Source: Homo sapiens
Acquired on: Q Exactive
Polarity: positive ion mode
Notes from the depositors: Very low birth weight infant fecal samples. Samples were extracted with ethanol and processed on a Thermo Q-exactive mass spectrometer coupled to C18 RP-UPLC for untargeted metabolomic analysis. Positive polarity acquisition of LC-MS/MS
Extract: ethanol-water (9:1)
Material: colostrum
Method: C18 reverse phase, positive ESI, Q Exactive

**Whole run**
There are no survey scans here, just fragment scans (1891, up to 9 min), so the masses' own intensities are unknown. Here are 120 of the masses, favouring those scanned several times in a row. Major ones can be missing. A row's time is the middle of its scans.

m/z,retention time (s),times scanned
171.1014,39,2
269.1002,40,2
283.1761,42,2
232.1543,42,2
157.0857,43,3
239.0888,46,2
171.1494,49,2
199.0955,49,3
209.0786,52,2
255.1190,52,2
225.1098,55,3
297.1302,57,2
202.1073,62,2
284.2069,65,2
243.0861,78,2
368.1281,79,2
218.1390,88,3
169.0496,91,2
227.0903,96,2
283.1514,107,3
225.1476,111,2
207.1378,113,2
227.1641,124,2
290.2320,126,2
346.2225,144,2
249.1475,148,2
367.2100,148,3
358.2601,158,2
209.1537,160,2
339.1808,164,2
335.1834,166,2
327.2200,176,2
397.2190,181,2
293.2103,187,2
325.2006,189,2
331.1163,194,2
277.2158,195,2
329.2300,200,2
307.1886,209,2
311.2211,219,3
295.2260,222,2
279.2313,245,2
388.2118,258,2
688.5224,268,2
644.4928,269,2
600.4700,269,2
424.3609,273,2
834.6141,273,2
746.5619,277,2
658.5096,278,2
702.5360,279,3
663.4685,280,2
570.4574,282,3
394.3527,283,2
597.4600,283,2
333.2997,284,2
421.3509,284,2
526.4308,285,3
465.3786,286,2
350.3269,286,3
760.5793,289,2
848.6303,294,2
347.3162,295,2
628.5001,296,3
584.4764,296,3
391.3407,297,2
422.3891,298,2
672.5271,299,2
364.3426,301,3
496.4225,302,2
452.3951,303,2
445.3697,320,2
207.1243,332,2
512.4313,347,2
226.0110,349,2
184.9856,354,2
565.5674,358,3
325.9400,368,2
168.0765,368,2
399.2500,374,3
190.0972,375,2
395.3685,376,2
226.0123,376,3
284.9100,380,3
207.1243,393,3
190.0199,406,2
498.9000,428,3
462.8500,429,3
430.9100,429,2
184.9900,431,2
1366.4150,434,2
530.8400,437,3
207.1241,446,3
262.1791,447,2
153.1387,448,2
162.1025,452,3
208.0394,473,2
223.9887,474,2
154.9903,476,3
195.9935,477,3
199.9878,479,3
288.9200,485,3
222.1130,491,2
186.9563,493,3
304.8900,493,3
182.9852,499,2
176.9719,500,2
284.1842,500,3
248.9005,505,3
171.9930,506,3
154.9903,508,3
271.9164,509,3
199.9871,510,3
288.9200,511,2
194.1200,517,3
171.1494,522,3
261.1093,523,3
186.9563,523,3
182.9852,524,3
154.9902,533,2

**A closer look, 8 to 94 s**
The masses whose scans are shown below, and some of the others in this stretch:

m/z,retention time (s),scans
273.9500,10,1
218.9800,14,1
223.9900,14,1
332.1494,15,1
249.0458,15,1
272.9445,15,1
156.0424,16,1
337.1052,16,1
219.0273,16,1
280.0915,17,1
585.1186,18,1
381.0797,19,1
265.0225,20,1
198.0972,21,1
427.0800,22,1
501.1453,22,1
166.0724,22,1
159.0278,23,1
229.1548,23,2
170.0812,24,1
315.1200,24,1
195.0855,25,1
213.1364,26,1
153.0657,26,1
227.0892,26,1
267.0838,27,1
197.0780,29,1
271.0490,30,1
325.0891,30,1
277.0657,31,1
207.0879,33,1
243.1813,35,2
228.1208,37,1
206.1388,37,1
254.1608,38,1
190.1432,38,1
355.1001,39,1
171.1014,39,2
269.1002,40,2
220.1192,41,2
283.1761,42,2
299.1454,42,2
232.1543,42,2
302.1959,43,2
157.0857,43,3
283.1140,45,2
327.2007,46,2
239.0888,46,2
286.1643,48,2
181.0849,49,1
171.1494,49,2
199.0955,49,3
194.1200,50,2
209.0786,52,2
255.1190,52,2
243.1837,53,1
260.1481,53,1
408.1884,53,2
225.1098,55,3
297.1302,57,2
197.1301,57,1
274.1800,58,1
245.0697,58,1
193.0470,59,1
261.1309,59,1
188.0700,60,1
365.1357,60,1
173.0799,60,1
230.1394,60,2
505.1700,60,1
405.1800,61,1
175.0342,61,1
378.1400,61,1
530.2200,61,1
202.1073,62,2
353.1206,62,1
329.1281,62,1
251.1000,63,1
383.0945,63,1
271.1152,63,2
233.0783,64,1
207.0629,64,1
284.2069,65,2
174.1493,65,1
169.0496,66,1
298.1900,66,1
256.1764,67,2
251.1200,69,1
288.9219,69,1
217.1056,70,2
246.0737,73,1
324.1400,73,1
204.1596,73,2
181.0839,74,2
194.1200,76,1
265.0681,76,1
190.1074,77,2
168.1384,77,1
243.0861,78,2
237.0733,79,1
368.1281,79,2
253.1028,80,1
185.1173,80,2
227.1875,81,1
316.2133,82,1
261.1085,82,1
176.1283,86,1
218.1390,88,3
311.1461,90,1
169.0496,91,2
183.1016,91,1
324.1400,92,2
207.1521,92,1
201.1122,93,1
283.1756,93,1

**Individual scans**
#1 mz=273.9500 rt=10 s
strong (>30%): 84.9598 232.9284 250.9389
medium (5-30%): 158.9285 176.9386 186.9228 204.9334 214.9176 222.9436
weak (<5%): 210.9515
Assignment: Likely inorganic or metal-containing ion.

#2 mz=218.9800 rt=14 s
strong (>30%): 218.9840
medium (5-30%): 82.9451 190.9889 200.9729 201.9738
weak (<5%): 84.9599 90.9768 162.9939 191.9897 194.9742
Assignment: Likely inorganic or metal-containing ion. This scan alone may not settle the call.

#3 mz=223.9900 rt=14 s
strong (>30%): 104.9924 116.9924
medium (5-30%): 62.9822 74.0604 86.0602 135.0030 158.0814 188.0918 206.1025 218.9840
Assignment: Likely inorganic or metal-containing ion. This scan alone may not settle the call.

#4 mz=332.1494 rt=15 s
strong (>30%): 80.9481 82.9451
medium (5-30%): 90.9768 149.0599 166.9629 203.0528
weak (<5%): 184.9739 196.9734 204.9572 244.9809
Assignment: The ion is C18H22NO5+. This scan alone may not settle the call. Some main peaks are unassigned, so the spectrum may be mixed.

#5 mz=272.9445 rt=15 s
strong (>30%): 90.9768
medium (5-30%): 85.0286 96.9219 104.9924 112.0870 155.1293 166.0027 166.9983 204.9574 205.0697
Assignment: Likely inorganic or metal-containing ion. This scan alone may not settle the call.

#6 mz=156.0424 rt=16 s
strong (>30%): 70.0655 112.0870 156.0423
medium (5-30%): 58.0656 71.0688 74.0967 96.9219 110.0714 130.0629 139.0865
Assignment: Best ion formula, uncertain: C3H11NO4P+. This spectrum alone may not be enough to confirm it. Some main peaks are unassigned, so the spectrum may be mixed.

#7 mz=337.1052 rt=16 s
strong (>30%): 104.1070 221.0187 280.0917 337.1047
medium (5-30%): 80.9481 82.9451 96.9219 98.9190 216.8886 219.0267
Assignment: Best ion formula, uncertain: C18H18NaO5+. This scan alone may not settle the call.

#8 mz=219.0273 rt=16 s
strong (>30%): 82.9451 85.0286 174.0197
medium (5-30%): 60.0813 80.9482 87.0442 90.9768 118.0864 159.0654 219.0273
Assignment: Best ion formula, uncertain: C6H12KO6+. This scan alone may not settle the call.
Peak assignments:
219.0273 precursor
87.0442 C4H7O2+
85.0286 C4H5O2+

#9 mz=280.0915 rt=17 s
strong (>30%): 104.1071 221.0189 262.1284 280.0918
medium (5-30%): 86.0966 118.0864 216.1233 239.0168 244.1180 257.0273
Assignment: Likely Glycero-3-phosphocholine, C[N+](C)(C)CCOP(=O)([O-])OCC(O)CO (C8H20NO6P, [M+Na]+). Class: Glycerophospholipids.
Possible structures for C8H20NO6P [M+Na]+ (probability):
Glycero-3-phosphocholine, C[N+](C)(C)CCOP(=O)([O-])OCC(O)CO 0.89
other 0.11
Peak assignments:
280.0918 precursor
221.0189 C5H11NaO6P+ (piece *CCOP(=O)([O-])OCC(O)CO)
118.0864 C5H12NO2+
104.1071 C5H14NO+ choline
86.0966 C5H12N+

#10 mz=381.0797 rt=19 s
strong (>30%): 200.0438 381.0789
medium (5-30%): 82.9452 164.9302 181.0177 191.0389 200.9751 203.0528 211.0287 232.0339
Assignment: Best ion formula, uncertain: C12H22KO11+. This scan alone may not settle the call.

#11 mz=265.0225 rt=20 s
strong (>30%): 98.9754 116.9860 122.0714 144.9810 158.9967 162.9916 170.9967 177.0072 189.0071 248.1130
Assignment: Reads as calcium adduct ion (CaC7H13O8+).

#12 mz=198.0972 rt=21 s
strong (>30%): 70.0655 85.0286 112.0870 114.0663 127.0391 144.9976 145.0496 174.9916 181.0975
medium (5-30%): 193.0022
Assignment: The ion is C6H16NO6+.

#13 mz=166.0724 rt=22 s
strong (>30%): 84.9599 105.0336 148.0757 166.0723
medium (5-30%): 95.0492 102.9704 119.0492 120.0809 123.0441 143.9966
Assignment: Best ion formula, uncertain: C6H8N5O+. This spectrum alone may not be enough to confirm it.

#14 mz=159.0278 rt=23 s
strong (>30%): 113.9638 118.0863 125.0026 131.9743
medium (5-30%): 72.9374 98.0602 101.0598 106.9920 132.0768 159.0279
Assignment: No formula scored well. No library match.

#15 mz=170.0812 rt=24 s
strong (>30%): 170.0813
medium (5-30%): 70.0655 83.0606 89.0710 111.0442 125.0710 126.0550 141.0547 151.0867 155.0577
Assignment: The ion is C8H12NO3+.
Peak assignments:
170.0813 precursor
155.0577 C7H9NO3+•
141.0547 C7H9O3+
126.0550 C6H8NO2+
111.0442 C6H7O2+
70.0655 C4H8N+

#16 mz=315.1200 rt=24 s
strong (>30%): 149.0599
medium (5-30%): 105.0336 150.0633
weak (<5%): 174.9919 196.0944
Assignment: No formula scored well. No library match.

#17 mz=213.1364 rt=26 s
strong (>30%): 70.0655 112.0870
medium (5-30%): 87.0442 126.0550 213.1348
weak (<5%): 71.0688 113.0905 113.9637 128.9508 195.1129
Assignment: Low-mass fragments fit 70.0655 C4H8N+. Commonly read as 70.0655 (proline immonium), though other structures fit. No formula scored well. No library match.

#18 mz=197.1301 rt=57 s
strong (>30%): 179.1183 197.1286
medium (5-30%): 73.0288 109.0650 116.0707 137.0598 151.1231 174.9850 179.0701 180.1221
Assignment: Low-mass fragments fit 151.1231 C9H15N2+, 116.0707 C5H10NO2+, 109.0650 C7H9O+, 73.0288 C3H5O2+. No formula scored well. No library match.

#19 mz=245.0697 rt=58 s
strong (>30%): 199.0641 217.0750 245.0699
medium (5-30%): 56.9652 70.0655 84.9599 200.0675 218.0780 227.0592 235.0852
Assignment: Likely metal adduct ion.

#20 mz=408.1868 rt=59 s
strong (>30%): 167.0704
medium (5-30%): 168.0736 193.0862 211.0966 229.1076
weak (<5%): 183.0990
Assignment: Tentatively COc1cc(CC(O)CO)cc(OC)c1OC1OC(CO)C(O)C(O)C1O or a related isomer (C17H26O10, [M+NH4]+).
Peak assignments:
229.1076 C11H17O5+
211.0966 C11H15O4+
193.0862 C11H13O3+
167.0704 C9H11O3+

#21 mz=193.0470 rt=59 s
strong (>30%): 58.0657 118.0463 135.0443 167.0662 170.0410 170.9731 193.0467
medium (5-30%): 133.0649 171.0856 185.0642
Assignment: The ion is C8H10NaO4+. Another ion of the same compound would help confirm this.

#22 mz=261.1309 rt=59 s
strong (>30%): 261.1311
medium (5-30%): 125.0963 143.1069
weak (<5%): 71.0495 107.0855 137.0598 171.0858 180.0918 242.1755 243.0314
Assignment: Likely pentaethylene glycol, OCCOCCOCCOCCOCCO (C10H22O6, [M+Na]+). Class: Organooxygen compounds. Another ion of the same compound would help confirm this.
Peak assignments:
261.1311 precursor
143.1069 C8H15O2+
137.0598 C8H9O2+
125.0963 C8H13O+
107.0855 C8H11+
71.0495 C4H7O+

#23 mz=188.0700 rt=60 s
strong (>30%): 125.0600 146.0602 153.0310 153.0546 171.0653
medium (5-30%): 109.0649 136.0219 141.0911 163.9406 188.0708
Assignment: Best ion formula, uncertain: C11H10NO2+. Some main peaks are unassigned, so the spectrum may be mixed.

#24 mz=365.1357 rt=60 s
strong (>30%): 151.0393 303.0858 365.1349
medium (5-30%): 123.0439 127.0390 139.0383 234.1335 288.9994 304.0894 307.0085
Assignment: Best ion formula, uncertain: C20H22NaO5+. This scan alone may not settle the call.

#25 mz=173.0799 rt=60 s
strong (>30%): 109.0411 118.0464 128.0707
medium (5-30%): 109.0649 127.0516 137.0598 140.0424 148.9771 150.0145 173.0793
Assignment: Best ion formula, uncertain: C8H13O4+. This scan alone may not settle the call. Some main peaks are unassigned, so the spectrum may be mixed.

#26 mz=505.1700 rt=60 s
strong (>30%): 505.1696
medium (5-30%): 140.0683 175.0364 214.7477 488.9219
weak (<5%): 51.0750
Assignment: Best ion formula, uncertain: C23H30NaO11+. This scan alone may not settle the call.

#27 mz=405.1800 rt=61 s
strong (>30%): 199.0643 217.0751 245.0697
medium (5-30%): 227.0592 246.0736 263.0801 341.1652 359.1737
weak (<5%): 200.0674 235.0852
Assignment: Tentative formulas, best first: C16H29N4O6S+ 0.25. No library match.

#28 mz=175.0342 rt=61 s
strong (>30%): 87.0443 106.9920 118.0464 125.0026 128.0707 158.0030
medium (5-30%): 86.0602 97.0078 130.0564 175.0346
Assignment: No formula scored well. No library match.

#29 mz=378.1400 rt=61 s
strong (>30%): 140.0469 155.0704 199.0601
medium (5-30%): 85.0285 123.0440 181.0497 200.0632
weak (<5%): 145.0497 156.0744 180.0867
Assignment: Glucosyringic acid, COc1cc(C(=O)O)cc(OC)c1OC1OC(CO)C(O)C(O)C1O or a close isomer (C15H20O10, [M+NH4]+). Class: Tannins.
Possible structures for C15H20O10 [M+NH4]+ (probability):
Glucosyringic acid, COc1cc(C(=O)O)cc(OC)c1OC1OC(CO)C(O)C(O)C1O 0.40
Benzoic acid + 1O, 2MeO, O-Hex, COc1cc(C(=O)OC2OC(CO)C(O)C(O)C2O)cc(OC)c1O 0.12
other 0.48
Peak assignments:
199.0601 C9H11O5+
181.0497 C9H9O4+
155.0704 C8H11O3+
140.0469 C7H8O3+•
123.0440 C7H7O2+
85.0285 C4H5O2+

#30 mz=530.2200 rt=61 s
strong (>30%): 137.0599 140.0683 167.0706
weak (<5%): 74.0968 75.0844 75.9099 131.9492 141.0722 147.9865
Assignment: Best ion formula, uncertain: C24H36NO12+. This scan alone may not settle the call. Some main peaks are unassigned, so the spectrum may be mixed.

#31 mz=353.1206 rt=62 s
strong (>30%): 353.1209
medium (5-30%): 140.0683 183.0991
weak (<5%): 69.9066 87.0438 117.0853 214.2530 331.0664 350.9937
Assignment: Best ion formula, uncertain: C15H22NaO8+. This scan alone may not settle the call.

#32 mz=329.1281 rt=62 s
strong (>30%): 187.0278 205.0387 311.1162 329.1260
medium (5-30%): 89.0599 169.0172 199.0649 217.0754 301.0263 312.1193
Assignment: Low-mass fragments fit 89.0599 C4H9O2+. Commonly read as 89.0599 (polyethylene glycol unit), though other structures fit. Tentative formulas, best first: C13H21N4O4S+ 0.26. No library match.

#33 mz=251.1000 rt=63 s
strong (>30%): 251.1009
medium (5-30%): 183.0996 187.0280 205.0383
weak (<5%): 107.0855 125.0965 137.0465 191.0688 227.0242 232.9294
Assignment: The ion is C10H16N2NaO4+. Another ion of the same compound would help confirm this.

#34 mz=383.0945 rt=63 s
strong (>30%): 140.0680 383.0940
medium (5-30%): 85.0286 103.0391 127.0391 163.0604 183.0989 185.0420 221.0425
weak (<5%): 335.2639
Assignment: Comes out with scan 29, and the two masses fit one molecule, C15H20O10, as [M+NH4]+ there and [M+Na]+ here. So this ion is probably C15H20NaO10+.
Possible structures for C15H20O10 [M+Na]+ (probability):
Glucosyringic acid, COc1cc(C(=O)O)cc(OC)c1OC1OC(CO)C(O)C(O)C1O 0.06
Benzoic acid + 1O, 2MeO, O-Hex, COc1cc(C(=O)OC2OC(CO)C(O)C(O)C2O)cc(OC)c1O 0.04
other 0.90
Peak assignments:
383.0940 precursor
221.0425 C9H10NaO5+
185.0420 C6H10NaO5+
183.0989 C8H16NaO3+
163.0604 C6H11O5+
127.0391 C6H7O3+
103.0391 C4H7O3+
85.0286 C4H5O2+

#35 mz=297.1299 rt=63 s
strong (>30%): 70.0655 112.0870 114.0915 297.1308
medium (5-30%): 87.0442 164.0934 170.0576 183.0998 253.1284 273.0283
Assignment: Low-mass fragments fit 87.0442 C4H7O2+, 70.0655 C4H8N+. Commonly read as 70.0655 (proline immonium), though other structures fit. No formula scored well. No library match.

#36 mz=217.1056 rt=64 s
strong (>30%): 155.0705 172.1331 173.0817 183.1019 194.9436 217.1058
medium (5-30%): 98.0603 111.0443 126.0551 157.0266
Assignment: Best ion formula, uncertain: C9H14N4NaO+. This scan alone may not settle the call.

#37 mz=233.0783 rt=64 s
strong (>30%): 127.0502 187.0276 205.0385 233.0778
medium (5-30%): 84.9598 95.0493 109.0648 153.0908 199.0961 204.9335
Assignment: Best ion formula, uncertain: C11H14NaO4+. This scan alone may not settle the call. Some main peaks are unassigned, so the spectrum may be mixed.

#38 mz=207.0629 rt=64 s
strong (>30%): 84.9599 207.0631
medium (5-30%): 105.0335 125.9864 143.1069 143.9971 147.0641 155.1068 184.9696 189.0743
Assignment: The ion is C9H12NaO4+. Another ion of the same compound would help confirm this.

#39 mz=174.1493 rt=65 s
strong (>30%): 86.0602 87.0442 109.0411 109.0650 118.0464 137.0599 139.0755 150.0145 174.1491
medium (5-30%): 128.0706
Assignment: Likely formula C9H19NO2 ([M+H]+, ion C9H20NO2+). Some main peaks are unassigned, so the spectrum may be mixed.

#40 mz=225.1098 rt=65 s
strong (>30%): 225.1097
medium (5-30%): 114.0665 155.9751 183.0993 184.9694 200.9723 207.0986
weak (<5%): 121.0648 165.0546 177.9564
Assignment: Best ion formula, uncertain: C10H18NaO4+. This scan alone may not settle the call.

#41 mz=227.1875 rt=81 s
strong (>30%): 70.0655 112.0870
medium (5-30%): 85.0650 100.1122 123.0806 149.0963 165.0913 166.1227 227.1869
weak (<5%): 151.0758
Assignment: Low-mass fragments fit 100.1122 C6H14N+, 70.0655 C4H8N+. Commonly read as 70.0655 (proline immonium), though other structures fit. Tentative formulas, best first: C11H23N4O+ 0.10. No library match.

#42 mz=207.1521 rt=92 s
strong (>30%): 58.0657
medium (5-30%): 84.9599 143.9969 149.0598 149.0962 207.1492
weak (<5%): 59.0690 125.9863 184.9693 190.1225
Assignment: Low-mass fragments fit 58.0657 C3H8N+. Tentative formulas, best first: C9H23N2OS+ 0.34. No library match.

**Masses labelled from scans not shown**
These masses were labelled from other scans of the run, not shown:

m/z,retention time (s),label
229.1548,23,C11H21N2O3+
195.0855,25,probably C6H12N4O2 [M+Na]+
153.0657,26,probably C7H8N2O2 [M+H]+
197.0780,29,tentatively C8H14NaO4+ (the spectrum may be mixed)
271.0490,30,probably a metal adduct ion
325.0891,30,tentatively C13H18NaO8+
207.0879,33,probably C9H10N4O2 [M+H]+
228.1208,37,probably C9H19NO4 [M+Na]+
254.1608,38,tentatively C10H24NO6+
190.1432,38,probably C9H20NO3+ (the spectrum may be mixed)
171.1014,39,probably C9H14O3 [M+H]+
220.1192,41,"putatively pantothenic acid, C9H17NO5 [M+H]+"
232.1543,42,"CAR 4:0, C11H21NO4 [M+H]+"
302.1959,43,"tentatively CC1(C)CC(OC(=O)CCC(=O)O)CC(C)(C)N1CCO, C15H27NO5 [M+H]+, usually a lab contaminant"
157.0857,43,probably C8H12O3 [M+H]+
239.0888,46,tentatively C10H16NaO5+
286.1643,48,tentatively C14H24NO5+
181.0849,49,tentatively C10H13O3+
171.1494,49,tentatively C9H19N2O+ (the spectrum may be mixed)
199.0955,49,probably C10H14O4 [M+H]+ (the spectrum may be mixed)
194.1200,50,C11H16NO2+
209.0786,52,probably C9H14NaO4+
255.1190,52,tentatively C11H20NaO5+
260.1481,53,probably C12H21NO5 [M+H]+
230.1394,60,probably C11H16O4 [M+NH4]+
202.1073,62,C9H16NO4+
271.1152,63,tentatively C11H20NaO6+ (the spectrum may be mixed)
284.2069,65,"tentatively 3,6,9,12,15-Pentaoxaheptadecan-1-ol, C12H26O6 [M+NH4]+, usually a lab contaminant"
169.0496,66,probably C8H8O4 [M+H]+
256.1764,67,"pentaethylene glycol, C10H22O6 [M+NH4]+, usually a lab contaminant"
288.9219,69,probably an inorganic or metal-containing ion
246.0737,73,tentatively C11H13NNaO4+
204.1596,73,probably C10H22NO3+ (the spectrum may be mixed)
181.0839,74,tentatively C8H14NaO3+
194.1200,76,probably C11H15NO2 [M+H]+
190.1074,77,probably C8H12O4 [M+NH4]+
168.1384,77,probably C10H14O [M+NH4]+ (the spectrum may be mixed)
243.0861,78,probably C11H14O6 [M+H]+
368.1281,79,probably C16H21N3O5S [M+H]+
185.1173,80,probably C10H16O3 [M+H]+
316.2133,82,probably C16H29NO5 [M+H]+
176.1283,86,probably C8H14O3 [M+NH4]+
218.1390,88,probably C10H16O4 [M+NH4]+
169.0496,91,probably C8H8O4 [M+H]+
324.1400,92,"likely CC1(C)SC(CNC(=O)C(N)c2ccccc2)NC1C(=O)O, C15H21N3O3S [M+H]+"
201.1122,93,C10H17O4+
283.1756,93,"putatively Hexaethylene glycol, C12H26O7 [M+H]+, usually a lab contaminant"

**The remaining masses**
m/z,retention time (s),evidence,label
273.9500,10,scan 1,probably an inorganic or metal-containing ion
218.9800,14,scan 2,probably an inorganic or metal-containing ion
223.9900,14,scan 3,probably an inorganic or metal-containing ion
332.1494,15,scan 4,probably C18H22NO5+ (the spectrum may be mixed)
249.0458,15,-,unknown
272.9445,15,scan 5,probably an inorganic or metal-containing ion
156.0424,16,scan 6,tentatively C3H11NO4P+ (the spectrum may be mixed)
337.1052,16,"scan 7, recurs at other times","tentatively C18H18NaO5+ (perhaps background, or a peak's tail)"
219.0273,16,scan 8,tentatively C6H12KO6+
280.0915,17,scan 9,"likely Glycero-3-phosphocholine, C8H20NO6P [M+Na]+"
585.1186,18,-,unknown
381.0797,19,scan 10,tentatively C12H22KO11+
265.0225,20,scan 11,probably a calcium adduct ion
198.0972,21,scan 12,probably C6H16NO6+
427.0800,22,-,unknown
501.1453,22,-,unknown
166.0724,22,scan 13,tentatively C6H8N5O+
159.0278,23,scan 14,unknown
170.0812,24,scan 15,C8H12NO3+
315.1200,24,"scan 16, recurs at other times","unknown (perhaps background, or a peak's tail)"
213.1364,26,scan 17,unknown
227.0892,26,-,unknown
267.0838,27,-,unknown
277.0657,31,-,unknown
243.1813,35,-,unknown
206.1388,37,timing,probably [M+H]+ of the molecule that gives 228.1208 (C9H19NO4)
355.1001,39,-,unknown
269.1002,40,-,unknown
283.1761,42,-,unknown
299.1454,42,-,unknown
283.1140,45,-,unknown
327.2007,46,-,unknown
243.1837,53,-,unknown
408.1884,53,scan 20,"tentatively COc1cc(CC(O)CO)cc(OC)c1OC1OC(CO)C(O)C(O)C1O or an isomer, C17H26O10 [M+NH4]+"
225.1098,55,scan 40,tentatively C10H18NaO4+
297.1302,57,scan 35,unknown
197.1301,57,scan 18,unknown
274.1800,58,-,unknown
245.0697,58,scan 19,probably a metal adduct ion
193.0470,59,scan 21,probably C8H10NaO4+
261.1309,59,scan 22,"likely pentaethylene glycol, C10H22O6 [M+Na]+, usually a lab contaminant"
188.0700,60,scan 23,tentatively C11H10NO2+ (the spectrum may be mixed)
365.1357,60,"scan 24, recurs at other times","tentatively C20H22NaO5+ (perhaps background, or a peak's tail)"
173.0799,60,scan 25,tentatively C8H13O4+ (the spectrum may be mixed)
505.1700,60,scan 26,tentatively C23H30NaO11+
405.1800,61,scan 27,unknown
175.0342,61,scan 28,unknown
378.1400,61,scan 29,"Glucosyringic acid or an isomer, C15H20O10 [M+NH4]+"
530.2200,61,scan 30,tentatively C24H36NO12+ (the spectrum may be mixed)
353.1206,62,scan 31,tentatively C15H22NaO8+
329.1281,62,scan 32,unknown
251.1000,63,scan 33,probably C10H16N2NaO4+
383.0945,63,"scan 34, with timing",probably [M+Na]+ of the molecule that gives 378.1400 (Glucosyringic acid or an isomer)
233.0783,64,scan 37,tentatively C11H14NaO4+ (the spectrum may be mixed)
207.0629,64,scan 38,probably C9H12NaO4+
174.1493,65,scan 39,probably C9H19NO2 [M+H]+ (the spectrum may be mixed)
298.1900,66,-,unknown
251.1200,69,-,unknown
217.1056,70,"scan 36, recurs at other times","tentatively C9H14N4NaO+ (perhaps background, or a peak's tail)"
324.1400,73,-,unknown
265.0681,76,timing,probably [M+Na]+ of the molecule that gives 243.0861 (C11H14O6)
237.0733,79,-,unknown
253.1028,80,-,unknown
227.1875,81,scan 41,unknown
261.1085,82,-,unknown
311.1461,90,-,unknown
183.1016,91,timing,probably [M+H-H2O]+ of the molecule that gives 218.1390 (C10H16O4)
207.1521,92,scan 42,unknown

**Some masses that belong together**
- At 37 s, 2 masses probably come from one molecule, C9H19NO4: 228.1208 [M+Na]+ and 206.1388 [M+H]+.
- At 61 s, 2 masses probably come from one molecule, Glucosyringic acid or an isomer (C15H20O10): 378.1400 [M+NH4]+ and 383.0945 [M+Na]+.
- At 78 s, 2 masses probably come from one molecule, C11H14O6: 243.0861 [M+H]+ and 265.0681 [M+Na]+.
- At 88 s, 2 masses probably come from one molecule, C10H16O4: 218.1390 [M+NH4]+ and 183.1016 [M+H-H2O]+.